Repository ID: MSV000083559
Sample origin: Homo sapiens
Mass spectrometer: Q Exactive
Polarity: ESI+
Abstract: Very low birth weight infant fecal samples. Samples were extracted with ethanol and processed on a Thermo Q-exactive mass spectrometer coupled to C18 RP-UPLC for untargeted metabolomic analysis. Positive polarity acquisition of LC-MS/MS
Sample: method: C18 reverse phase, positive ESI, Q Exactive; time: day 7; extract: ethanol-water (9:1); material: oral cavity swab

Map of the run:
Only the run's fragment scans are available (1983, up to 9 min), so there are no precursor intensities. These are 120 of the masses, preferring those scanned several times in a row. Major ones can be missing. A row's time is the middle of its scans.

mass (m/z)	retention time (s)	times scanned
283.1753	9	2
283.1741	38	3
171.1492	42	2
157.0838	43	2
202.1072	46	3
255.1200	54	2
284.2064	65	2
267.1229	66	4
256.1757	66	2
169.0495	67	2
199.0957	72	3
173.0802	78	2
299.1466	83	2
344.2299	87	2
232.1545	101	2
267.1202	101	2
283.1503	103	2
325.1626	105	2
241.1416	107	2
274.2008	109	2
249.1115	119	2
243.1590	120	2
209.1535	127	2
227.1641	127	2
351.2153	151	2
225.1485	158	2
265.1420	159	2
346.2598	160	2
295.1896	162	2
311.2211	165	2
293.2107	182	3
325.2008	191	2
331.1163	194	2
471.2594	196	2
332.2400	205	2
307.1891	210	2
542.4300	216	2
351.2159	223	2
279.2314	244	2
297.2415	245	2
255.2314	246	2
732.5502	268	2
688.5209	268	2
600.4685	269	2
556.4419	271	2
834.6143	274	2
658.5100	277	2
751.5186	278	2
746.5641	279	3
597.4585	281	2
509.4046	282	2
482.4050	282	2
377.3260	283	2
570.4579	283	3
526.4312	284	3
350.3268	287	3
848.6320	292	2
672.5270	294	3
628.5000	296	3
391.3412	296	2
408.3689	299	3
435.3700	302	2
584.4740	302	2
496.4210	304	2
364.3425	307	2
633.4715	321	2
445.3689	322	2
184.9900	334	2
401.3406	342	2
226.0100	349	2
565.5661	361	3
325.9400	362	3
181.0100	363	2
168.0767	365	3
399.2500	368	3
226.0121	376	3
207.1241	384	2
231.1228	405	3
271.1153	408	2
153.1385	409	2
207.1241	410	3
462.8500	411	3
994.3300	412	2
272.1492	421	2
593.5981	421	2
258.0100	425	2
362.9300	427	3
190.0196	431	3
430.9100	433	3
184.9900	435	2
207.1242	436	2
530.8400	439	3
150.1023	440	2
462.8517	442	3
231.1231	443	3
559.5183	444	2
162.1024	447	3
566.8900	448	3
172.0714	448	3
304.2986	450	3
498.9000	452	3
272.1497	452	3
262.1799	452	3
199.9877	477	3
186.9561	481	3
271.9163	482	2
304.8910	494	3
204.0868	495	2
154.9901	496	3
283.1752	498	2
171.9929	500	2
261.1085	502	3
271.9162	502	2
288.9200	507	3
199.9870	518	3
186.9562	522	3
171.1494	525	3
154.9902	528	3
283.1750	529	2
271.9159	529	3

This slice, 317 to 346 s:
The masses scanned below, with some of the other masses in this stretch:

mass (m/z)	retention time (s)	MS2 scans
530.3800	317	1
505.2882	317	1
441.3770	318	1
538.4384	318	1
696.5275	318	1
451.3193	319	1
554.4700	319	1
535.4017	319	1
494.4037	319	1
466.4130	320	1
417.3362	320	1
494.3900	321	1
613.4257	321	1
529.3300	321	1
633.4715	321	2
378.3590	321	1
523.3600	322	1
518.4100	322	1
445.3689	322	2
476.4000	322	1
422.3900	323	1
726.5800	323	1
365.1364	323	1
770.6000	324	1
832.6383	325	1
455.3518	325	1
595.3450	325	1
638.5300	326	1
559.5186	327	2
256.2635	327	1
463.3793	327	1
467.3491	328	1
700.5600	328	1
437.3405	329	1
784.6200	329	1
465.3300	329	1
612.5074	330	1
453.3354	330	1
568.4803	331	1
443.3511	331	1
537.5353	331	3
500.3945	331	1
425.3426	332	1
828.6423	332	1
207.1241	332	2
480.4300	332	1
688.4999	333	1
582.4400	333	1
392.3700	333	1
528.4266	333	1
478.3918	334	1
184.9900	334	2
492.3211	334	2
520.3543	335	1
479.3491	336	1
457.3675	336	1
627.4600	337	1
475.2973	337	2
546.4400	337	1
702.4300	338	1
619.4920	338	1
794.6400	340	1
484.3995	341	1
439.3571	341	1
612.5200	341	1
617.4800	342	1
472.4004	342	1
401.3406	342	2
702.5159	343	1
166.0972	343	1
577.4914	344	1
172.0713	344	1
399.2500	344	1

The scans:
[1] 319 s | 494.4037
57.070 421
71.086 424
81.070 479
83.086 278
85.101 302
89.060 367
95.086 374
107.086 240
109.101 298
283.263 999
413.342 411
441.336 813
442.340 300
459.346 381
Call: The ion is C26H56NO7+. This scan alone may not settle the call.
Peaks:
- 109.101: C8H13+
- 107.086: C8H11+
- 95.086: C7H11+
- 85.101: C6H13+
- 83.086: C6H11+
- 81.070: C6H9+
- 71.086: C5H11+
- 57.070: C4H9+

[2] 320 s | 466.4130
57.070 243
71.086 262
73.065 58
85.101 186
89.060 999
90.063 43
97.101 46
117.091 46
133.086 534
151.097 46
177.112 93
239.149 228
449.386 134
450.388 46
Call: Tentatively CCCCCCCCCCCCCCCOCCOCCOCCOCCOCCO or a related isomer (C25H52O6, [M+NH4]+).
Peaks:
- 449.386: C25H53O6+
- 239.149: C10H23O6+
- 151.097: C6H15O4+
- 117.091: C6H13O2+
- 97.101: C7H13+
- 85.101: C6H13+
- 73.065: C4H9O+
- 71.086: C5H11+
- 57.070: C4H9+

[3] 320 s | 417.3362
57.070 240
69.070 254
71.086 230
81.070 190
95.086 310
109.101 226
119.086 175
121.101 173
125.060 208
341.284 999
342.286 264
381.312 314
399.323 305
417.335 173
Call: The ion is C27H45O3+. This scan alone may not settle the call.
Peaks:
- 417.335: C27H45O3+ (precursor)
- 341.284: C24H37O+
- 125.060: C7H9O2+
- 121.101: C9H13+
- 119.086: C9H11+
- 109.101: C8H13+
- 95.086: C7H11+
- 81.070: C6H9+
- 71.086: C5H11+
- 69.070: C5H9+
- 57.070: C4H9+

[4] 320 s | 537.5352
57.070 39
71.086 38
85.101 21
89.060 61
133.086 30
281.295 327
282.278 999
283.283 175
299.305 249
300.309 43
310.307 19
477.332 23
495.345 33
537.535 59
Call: Tentatively N-[2-(hexadecanoylamino)ethyl]hexadecanamide, CCCCCCCCCCCCCCCC(=O)NCCNC(=O)CCCCCCCCCCCCCCC or a related isomer (C34H68N2O2, [M+H]+).
Peaks:
- 537.535: C34H69N2O2+ (precursor)
- 299.305: C18H39N2O+
- 282.278: C18H36NO+
- 281.295: C18H37N2+

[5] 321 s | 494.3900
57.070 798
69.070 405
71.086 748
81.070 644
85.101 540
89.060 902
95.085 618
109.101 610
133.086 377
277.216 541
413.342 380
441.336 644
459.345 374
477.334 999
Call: Low-mass fragments fit 109.101 C8H13+, 95.085 C7H11+, 89.060 C4H9O2+, 85.101 C6H13+, 81.070 C6H9+, 71.086 C5H11+, 69.070 C5H9+, 57.070 C4H9+. Possible markers: 89.060 (polyethylene glycol unit). No formula scored well. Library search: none.

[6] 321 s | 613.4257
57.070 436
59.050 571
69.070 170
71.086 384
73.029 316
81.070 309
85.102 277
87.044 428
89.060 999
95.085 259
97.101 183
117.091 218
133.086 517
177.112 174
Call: Ion formula probably C32H62NaO9+. This ion alone may not settle the call.
Peaks:
- 117.091: C6H13O2+
- 97.101: C7H13+
- 95.085: C7H11+
- 87.044: C4H7O2+
- 85.102: C6H13+
- 81.070: C6H9+
- 73.029: C3H5O2+
- 71.086: C5H11+
- 69.070: C5H9+
- 59.050: C3H7O+
- 57.070: C4H9+

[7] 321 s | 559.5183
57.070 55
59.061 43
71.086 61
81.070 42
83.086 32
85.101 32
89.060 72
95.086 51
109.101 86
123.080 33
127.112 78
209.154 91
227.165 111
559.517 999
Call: Ion formula probably C34H68N2NaO2+. This ion alone may not settle the call.
Peaks:
- 559.517: C34H68N2NaO2+ (precursor)
- 209.154: C13H21O2+
- 127.112: C8H15O+
- 123.080: C8H11O+
- 109.101: C8H13+
- 95.086: C7H11+
- 85.101: C6H13+
- 83.086: C6H11+
- 81.070: C6H9+
- 71.086: C5H11+
- 59.061: C2H7N2+
- 57.070: C4H9+

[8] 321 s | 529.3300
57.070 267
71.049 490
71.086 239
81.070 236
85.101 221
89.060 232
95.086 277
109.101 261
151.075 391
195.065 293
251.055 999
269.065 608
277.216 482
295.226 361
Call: Low-mass fragments fit 109.101 C8H13+, 95.086 C7H11+, 89.060 C4H9O2+, 85.101 C6H13+, 81.070 C6H9+, 71.086 C5H11+, 71.049 C4H7O+, 57.070 C4H9+. Possible markers: 89.060 (polyethylene glycol unit). Tentative formulas, best first: C28H50O7P+ 0.23. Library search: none.

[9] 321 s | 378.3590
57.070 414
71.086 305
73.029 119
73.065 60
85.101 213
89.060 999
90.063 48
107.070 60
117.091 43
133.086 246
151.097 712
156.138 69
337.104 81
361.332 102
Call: Tentatively 2-[2-(2-pentadecoxyethoxy)ethoxy]ethanol, CCCCCCCCCCCCCCCOCCOCCOCCO or a related isomer (C21H44O4, [M+NH4]+).
Peaks:
- 361.332: C21H45O4+
- 156.138: C9H18NO+
- 151.097: C6H15O4+
- 117.091: C6H13O2+
- 107.070: C4H11O3+
- 85.101: C6H13+
- 73.065: C4H9O+
- 73.029: C3H5O2+
- 71.086: C5H11+
- 57.070: C4H9+

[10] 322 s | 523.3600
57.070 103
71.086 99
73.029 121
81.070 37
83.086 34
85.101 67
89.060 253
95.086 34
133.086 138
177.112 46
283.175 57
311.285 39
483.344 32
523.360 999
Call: Ion formula probably C28H52NaO7+.
Peaks:
- 523.360: C28H52NaO7+ (precursor)
- 283.175: C12H27O7+
- 95.086: C7H11+
- 85.101: C6H13+
- 83.086: C6H11+
- 81.070: C6H9+
- 73.029: C3H5O2+
- 71.086: C5H11+
- 57.070: C4H9+

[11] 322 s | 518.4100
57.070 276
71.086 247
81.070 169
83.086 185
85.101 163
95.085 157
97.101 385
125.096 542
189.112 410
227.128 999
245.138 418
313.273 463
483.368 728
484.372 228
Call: Low-mass fragments fit 97.101 C7H13+, 95.085 C7H11+, 85.101 C6H13+, 83.086 C6H11+, 81.070 C6H9+, 71.086 C5H11+, 57.070 C4H9+. No formula scored well. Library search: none.

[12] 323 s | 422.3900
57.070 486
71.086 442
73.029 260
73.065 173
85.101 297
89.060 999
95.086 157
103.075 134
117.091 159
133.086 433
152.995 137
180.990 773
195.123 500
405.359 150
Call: Low-mass fragments fit 95.086 C7H11+, 89.060 C4H9O2+, 85.101 C6H13+, 73.029 C3H5O2+, 71.086 C5H11+, 57.070 C4H9+. Possible markers: 89.060 (polyethylene glycol unit). No formula scored well. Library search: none.

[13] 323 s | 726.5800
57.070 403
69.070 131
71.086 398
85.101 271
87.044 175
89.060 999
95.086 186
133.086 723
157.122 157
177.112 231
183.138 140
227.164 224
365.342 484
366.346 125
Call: Low-mass fragments fit 95.086 C7H11+, 89.060 C4H9O2+, 87.044 C4H7O2+, 85.101 C6H13+, 71.086 C5H11+, 69.070 C5H9+, 57.070 C4H9+. Possible markers: 89.060 (polyethylene glycol unit). No formula scored well. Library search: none.

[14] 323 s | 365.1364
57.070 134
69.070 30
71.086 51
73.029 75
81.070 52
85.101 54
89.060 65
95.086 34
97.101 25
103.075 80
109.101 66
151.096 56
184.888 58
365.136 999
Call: Ion formula probably C20H22NaO5+.
Peaks:
- 365.136: C20H22NaO5+ (precursor)
- 151.096: C6H15O4+
- 109.101: C8H13+
- 103.075: C5H11O2+
- 97.101: C7H13+
- 95.086: C7H11+
- 85.101: C6H13+
- 81.070: C6H9+
- 73.029: C3H5O2+
- 71.086: C5H11+
- 69.070: C5H9+
- 57.070: C4H9+

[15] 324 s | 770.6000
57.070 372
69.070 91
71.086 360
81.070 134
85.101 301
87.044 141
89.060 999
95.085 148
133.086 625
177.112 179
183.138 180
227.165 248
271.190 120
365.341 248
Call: Ion C40H84NO12+, likely [M+NH4]+ of C40H80O12; structure open. This scan alone may not settle the call.
Chance of each structure for C40H80O12 [M+NH4]+:
- 0.15 CCCCCCCCC=CCCCCCCCCOCCOCCOCCOCCOCCOCCOCCOCCOCCOCCOCCO (in silico)
- 0.85 none of these
Peaks:
- 365.341: C24H45O2+
- 271.190: C15H27O4+
- 227.165: C13H23O3+
- 183.138: C11H19O2+
- 177.112: C8H17O4+
- 133.086: C6H13O3+
- 95.085: C7H11+
- 89.060: C4H9O2+
- 87.044: C4H7O2+
- 85.101: C6H13+
- 81.070: C6H9+
- 71.086: C5H11+
- 69.070: C5H9+
- 57.070: C4H9+

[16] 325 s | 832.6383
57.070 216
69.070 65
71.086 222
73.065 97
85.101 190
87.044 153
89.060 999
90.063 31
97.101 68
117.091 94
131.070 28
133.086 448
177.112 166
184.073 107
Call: Tentatively CCCCCCCCCCCCCCCCOCCOCCOCCOCCOCCOCCOCCOCCOCCOCCOCCOCCOCCO or a related isomer (C42H86O14, [M+NH4]+).
Peaks:
- 177.112: C8H17O4+
- 133.086: C6H13O3+
- 117.091: C6H13O2+
- 97.101: C7H13+
- 89.060: C4H9O2+
- 87.044: C4H7O2+
- 85.101: C6H13+
- 73.065: C4H9O+
- 71.086: C5H11+
- 69.070: C5H9+
- 57.070: C4H9+

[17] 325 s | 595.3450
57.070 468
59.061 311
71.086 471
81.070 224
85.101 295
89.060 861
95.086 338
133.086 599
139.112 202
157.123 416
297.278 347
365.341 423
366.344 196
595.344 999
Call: Low-mass fragments fit 139.112 C9H15O+, 95.086 C7H11+, 89.060 C4H9O2+, 85.101 C6H13+, 81.070 C6H9+, 71.086 C5H11+, 59.061 C2H7N2+, 57.070 C4H9+. Possible markers: 89.060 (polyethylene glycol unit). Tentative formulas, best first: C32H51O10+ 0.16. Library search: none.

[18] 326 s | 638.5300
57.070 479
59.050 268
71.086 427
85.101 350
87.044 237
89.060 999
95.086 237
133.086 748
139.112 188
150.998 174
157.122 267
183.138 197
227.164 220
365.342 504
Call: Low-mass fragments fit 95.086 C7H11+, 89.060 C4H9O2+, 87.044 C4H7O2+, 85.101 C6H13+, 71.086 C5H11+, 59.050 C3H7O+, 57.070 C4H9+. Possible markers: 89.060 (polyethylene glycol unit). No formula scored well. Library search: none.

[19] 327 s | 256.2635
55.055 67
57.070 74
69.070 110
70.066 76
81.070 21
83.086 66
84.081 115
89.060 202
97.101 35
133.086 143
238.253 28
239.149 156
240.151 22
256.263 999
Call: Ion C16H34NO+, likely [M+H]+ of C16H33NO; structure open.
Peaks:
- 256.263: C16H34NO+ (precursor)
- 238.253: C16H32N+
- 97.101: C7H13+
- 84.081: C5H10N+
- 83.086: C6H11+
- 81.070: C6H9+
- 70.066: C4H8N+
- 69.070: C5H9+
- 57.070: C4H9+
- 55.055: C4H7+

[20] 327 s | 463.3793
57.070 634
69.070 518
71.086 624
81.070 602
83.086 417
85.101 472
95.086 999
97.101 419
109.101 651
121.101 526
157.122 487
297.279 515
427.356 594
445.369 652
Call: The ion is C29H51O4+. This scan alone may not settle the call.
Peaks:
- 445.369: C29H49O3+
- 427.356: C29H47O2+
- 297.279: C19H37O2+
- 157.122: C9H17O2+
- 121.101: C9H13+
- 109.101: C8H13+
- 97.101: C7H13+
- 95.086: C7H11+
- 85.101: C6H13+
- 83.086: C6H11+
- 81.070: C6H9+
- 71.086: C5H11+
- 69.070: C5H9+
- 57.070: C4H9+

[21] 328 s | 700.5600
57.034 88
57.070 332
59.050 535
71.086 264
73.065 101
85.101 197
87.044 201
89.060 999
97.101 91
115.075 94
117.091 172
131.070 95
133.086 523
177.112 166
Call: Ion formula probably C36H78NO11+.
Chance of each structure for C36H74O11 [M+NH4]+:
- 0.04 CCCCCCCCCCCCCCCCOCCOCCOCCOCCOCCOCCOCCOCCOCCOCCO
- 0.04 CCCCCCCCCCCCOCC(C)OCC(C)OCC(C)OCC(C)OCCOCCOCCOCCOCCOCCO
- 0.03 CCCCCCCCCCCCCCOCC(C)OCC(C)OCCOCCOCCOCCOCCOCCOCCOCCO (in silico)
- 0.89 none of these
Peaks:
- 177.112: C8H17O4+
- 133.086: C6H13O3+
- 131.070: C6H11O3+
- 117.091: C6H13O2+
- 115.075: C6H11O2+
- 97.101: C7H13+
- 89.060: C4H9O2+
- 87.044: C4H7O2+
- 85.101: C6H13+
- 73.065: C4H9O+
- 71.086: C5H11+
- 59.050: C3H7O+
- 57.070: C4H9+
- 57.034: C3H5O+

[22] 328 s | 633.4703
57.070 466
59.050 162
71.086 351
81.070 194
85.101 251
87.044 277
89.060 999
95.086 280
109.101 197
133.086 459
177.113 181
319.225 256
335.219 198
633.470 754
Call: Ion C36H66NaO7+, likely [M+Na]+ of C36H66O7; structure open.
Peaks:
- 633.470: C36H66NaO7+ (precursor)
- 335.219: C18H32NaO4+
- 319.225: C18H32NaO3+
- 109.101: C8H13+
- 95.086: C7H11+
- 87.044: C4H7O2+
- 85.101: C6H13+
- 81.070: C6H9+
- 71.086: C5H11+
- 59.050: C3H7O+
- 57.070: C4H9+

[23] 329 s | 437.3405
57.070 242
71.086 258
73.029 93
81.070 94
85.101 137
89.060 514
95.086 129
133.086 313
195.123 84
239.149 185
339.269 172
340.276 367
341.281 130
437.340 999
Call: Ion formula probably C30H45O2+. This ion alone may not settle the call.
Peaks:
- 437.340: C30H45O2+ (precursor)
- 340.276: C24H36O+•
- 339.269: C24H35O+
- 95.086: C7H11+
- 85.101: C6H13+
- 81.070: C6H9+
- 73.029: C3H5O2+
- 71.086: C5H11+
- 57.070: C4H9+

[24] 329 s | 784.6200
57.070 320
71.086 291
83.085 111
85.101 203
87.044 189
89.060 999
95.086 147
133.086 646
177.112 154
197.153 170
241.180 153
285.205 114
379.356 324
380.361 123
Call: Low-mass fragments fit 95.086 C7H11+, 89.060 C4H9O2+, 87.044 C4H7O2+, 85.101 C6H13+, 83.085 C6H11+, 71.086 C5H11+, 57.070 C4H9+. Possible markers: 89.060 (polyethylene glycol unit). No formula scored well. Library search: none.

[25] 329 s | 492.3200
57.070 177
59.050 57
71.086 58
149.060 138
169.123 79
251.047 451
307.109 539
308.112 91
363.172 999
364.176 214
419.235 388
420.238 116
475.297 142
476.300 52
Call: Tentatively bis(2,4-ditert-butylphenyl) hydrogen phosphate, CC(C)(C)c1ccc(OP(=O)(O)Oc2ccc(C(C)(C)C)cc2C(C)(C)C)c(C(C)(C)C)c1 (C28H43O4P, [M+NH4]+). Likely class: Organic phosphoric acids and derivatives.
Chance of each structure for C28H43O4P [M+NH4]+:
- 0.62 bis(2,4-ditert-butylphenyl) hydrogen phosphate, CC(C)(C)c1ccc(OP(=O)(O)Oc2ccc(C(C)(C)C)cc2C(C)(C)C)c(C(C)(C)C)c1
- 0.04 bis(2,6-ditert-butylphenyl) hydrogen phosphate, CC(C)(C)c1cccc(C(C)(C)C)c1OP(=O)(O)Oc1c(C(C)(C)C)cccc1C(C)(C)C
- 0.03 bis(3,5-ditert-butylphenyl) hydrogen phosphate, CC(C)(C)c1cc(OP(=O)(O)Oc2cc(C(C)(C)C)cc(C(C)(C)C)c2)cc(C(C)(C)C)c1
- 0.31 none of these
Peaks:
- 475.297: C28H44O4P+
- 419.235: C24H36O4P+
- 363.172: C20H28O4P+
- 307.109: C16H20O4P+
- 251.047: C12H12O4P+
- 71.086: C5H11+
- 59.050: C3H7O+
- 57.070: C4H9+

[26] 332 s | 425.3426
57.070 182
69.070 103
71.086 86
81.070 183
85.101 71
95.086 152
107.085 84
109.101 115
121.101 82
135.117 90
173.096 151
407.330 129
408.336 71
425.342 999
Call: Ion formula probably C29H45O2+.
Peaks:
- 425.342: C29H45O2+ (precursor)
- 407.330: C29H43O+
- 173.096: C12H13O+
- 135.117: C10H15+
- 121.101: C9H13+
- 109.101: C8H13+
- 107.085: C8H11+
- 95.086: C7H11+
- 85.101: C6H13+
- 81.070: C6H9+
- 71.086: C5H11+
- 69.070: C5H9+
- 57.070: C4H9+

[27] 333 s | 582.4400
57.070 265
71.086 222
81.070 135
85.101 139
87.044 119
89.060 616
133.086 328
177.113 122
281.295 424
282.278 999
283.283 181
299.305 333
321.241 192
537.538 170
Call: Low-mass fragments fit 89.060 C4H9O2+, 87.044 C4H7O2+, 85.101 C6H13+, 81.070 C6H9+, 71.086 C5H11+, 57.070 C4H9+. Possible markers: 89.060 (polyethylene glycol unit). No formula scored well. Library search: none.

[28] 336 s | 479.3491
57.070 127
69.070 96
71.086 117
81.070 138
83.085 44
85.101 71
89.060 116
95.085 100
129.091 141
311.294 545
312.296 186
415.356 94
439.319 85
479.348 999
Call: Ion C30H48NaO3+, likely [M+Na]+ of C30H48O3; structure open. This scan alone may not settle the call.
Chance of each structure for C30H48O3 [M+Na]+:
- 0.34 Testosterone undecanoate, CCCCCCCCCCC(=O)OC1CCC2C3CCC4=CC(=O)CCC4(C)C3CCC12C
- 0.18 Nandrolone laurate, CCCCCCCCCCCC(=O)OC1CCC2C3CCC4=CC(=O)CCC4C3CCC12C
- 0.06 CC(=CCC(=O)C1=C(C)C(=O)C(C)=C(C)C1=O)CCCC(C)CCCC(C)CCCC(C)C
- 0.03 CC(C)CCCC(C)C1CCC2C3CCC4CC5(CCC4(C)C3CCC12C)CC(=O)OC5=O
- 0.39 none of these
Peaks:
- 479.348: C30H48NaO3+ (precursor)
- 311.294: C20H39O2+
- 129.091: C7H13O2+
- 95.085: C7H11+
- 85.101: C6H13+
- 83.085: C6H11+
- 81.070: C6H9+
- 71.086: C5H11+
- 69.070: C5H9+
- 57.070: C4H9+

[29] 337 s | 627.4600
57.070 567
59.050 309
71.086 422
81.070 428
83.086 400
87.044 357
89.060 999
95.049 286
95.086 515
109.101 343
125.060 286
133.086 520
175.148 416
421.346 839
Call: Ion formula probably C34H63N2O8+. This spectrum alone may not be enough to confirm it.
Peaks:
- 175.148: C13H19+
- 125.060: C7H9O2+
- 109.101: C8H13+
- 95.086: C7H11+
- 95.049: C6H7O+
- 87.044: C4H7O2+
- 83.086: C6H11+
- 81.070: C6H9+
- 71.086: C5H11+
- 59.050: C3H7O+
- 57.070: C4H9+

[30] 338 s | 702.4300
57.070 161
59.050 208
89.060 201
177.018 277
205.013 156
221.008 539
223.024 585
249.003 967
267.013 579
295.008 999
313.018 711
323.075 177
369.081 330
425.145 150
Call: Low-mass fragments fit 89.060 C4H9O2+, 59.050 C3H7O+, 57.070 C4H9+. Possible markers: 89.060 (polyethylene glycol unit). No formula scored well. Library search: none.

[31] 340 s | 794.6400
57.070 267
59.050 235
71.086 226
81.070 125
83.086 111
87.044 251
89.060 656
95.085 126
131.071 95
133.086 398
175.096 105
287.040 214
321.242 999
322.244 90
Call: Low-mass fragments fit 131.071 C6H11O3+, 95.085 C7H11+, 89.060 C4H9O2+, 87.044 C4H7O2+, 83.086 C6H11+, 81.070 C6H9+, 71.086 C5H11+, 59.050 C3H7O+, 57.070 C4H9+. Possible markers: 89.060 (polyethylene glycol unit). No formula scored well. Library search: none.

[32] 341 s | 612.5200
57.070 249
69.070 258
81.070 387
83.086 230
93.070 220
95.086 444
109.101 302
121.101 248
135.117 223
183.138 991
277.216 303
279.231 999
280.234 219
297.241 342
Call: Ion formula probably C36H70NO6+.
Peaks:
- 297.241: C18H33O3+
- 279.231: C18H31O2+
- 277.216: C18H29O2+
- 183.138: C11H19O2+
- 135.117: C10H15+
- 121.101: C9H13+
- 109.101: C8H13+
- 95.086: C7H11+
- 93.070: C7H9+
- 83.086: C6H11+
- 81.070: C6H9+
- 69.070: C5H9+
- 57.070: C4H9+

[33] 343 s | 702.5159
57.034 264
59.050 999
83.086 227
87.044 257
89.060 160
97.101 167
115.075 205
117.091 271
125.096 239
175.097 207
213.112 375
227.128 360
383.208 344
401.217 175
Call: Ion formula probably C38H72NO10+.
Peaks:
- 401.217: C20H33O8+
- 383.208: C20H31O7+
- 227.128: C12H19O4+
- 213.112: C11H17O4+
- 175.097: C8H15O4+
- 125.096: C8H13O+
- 117.091: C6H13O2+
- 115.075: C6H11O2+
- 97.101: C7H13+
- 87.044: C4H7O2+
- 83.086: C6H11+
- 59.050: C3H7O+
- 57.034: C3H5O+

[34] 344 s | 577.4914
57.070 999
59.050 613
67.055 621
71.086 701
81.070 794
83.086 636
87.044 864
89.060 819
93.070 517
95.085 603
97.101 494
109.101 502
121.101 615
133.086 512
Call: Low-mass fragments fit 121.101 C9H13+, 109.101 C8H13+, 97.101 C7H13+, 95.085 C7H11+, 93.070 C7H9+, 89.060 C4H9O2+, 87.044 C4H7O2+, 83.086 C6H11+, 81.070 C6H9+, 71.086 C5H11+, 67.055 C5H7+, 59.050 C3H7O+, 57.070 C4H9+. Possible markers: 89.060 (polyethylene glycol unit). No formula scored well. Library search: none.

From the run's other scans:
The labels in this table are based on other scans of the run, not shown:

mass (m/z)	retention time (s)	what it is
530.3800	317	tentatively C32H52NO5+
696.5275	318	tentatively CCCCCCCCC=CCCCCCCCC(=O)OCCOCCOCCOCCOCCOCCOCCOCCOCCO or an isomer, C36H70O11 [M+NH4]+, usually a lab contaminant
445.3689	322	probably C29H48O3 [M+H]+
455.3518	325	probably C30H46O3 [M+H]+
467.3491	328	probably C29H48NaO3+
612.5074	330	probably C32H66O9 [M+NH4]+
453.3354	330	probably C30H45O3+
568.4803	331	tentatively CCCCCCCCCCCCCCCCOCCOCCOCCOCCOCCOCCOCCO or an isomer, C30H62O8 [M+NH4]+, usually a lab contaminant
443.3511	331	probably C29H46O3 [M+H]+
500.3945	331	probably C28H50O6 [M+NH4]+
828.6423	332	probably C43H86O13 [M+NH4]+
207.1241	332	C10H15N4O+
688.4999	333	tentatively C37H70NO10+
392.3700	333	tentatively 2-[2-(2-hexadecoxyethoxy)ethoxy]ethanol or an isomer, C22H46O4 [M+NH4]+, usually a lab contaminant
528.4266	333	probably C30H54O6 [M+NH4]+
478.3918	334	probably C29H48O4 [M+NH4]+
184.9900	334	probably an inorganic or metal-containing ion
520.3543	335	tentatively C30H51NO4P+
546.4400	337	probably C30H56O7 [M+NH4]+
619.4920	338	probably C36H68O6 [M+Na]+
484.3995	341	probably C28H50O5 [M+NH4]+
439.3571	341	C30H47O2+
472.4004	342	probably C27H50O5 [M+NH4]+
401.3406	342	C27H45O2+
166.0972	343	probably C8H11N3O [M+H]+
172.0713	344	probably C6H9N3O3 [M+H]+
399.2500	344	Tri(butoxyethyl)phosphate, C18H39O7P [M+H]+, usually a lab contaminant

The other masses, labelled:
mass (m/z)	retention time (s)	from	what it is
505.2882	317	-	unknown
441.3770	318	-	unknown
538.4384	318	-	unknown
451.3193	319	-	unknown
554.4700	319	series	likely a PEG-type polymer or detergent, one of a series with steps of C2H4O
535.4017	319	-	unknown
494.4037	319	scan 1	probably C26H56NO7+
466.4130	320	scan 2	tentatively CCCCCCCCCCCCCCCOCCOCCOCCOCCOCCO or an isomer, C25H52O6 [M+NH4]+, usually a lab contaminant
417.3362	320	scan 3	probably C27H45O3+
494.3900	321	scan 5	unknown
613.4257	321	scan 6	tentatively C32H62NaO9+
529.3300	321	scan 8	unknown
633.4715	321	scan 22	probably C36H66O7 [M+Na]+
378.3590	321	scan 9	tentatively 2-[2-(2-pentadecoxyethoxy)ethoxy]ethanol or an isomer, C21H44O4 [M+NH4]+, usually a lab contaminant
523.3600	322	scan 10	tentatively C28H52NaO7+
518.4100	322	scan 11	unknown
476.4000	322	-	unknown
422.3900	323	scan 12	unknown
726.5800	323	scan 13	unknown
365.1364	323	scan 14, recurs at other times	tentatively C20H22NaO5+ (perhaps background, or a peak's tail)
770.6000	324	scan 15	probably C40H80O12 [M+NH4]+
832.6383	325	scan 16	tentatively CCCCCCCCCCCCCCCCOCCOCCOCCOCCOCCOCCOCCOCCOCCOCCOCCOCCOCCO or an isomer, C42H86O14 [M+NH4]+, usually a lab contaminant
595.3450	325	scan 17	unknown
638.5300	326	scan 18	unknown
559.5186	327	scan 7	tentatively C34H68N2NaO2+
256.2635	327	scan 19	probably C16H33NO [M+H]+
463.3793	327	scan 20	probably C29H51O4+
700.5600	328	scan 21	tentatively C36H78NO11+
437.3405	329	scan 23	tentatively C30H45O2+
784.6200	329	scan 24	unknown
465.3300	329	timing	probably [M+Na]+ of the molecule that gives 443.3511 (C29H46O3)
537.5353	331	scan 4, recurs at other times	tentatively N-[2-(hexadecanoylamino)ethyl]hexadecanamide or an isomer, C34H68N2O2 [M+H]+, usually a lab contaminant (perhaps background, or a peak's tail)
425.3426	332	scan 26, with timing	probably [M+H-H2O]+ of the molecule that gives 443.3511 (C29H46O3)
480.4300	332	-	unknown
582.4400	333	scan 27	unknown
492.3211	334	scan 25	tentatively bis(2,4-ditert-butylphenyl) hydrogen phosphate, C28H43O4P [M+NH4]+, usually a lab contaminant
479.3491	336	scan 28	probably C30H48O3 [M+Na]+
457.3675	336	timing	probably [M+H]+ of the molecule that gives 479.3491 (C30H48O3)
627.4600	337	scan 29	tentatively C34H63N2O8+
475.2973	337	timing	probably [M+H]+ of the molecule that gives 492.3211 (C28H43O4P), usually a lab contaminant
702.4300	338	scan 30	unknown
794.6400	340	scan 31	unknown
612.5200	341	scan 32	tentatively C36H70NO6+
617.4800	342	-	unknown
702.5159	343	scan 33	tentatively C38H72NO10+
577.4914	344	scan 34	unknown

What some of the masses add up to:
- At 331 s, 3 masses probably come from one molecule, C29H46O3: 443.3511 [M+H]+, 465.3300 [M+Na]+ and 425.3426 [M+H-H2O]+.
- At 334 s, 2 masses probably come from one molecule, tentatively bis(2,4-ditert-butylphenyl) hydrogen phosphate (C28H43O4P), usually a lab contaminant: 492.3211 [M+NH4]+ and 475.2973 [M+H]+.
- At 336 s, 2 masses probably come from one molecule, C30H48O3: 479.3491 [M+Na]+ and 457.3675 [M+H]+.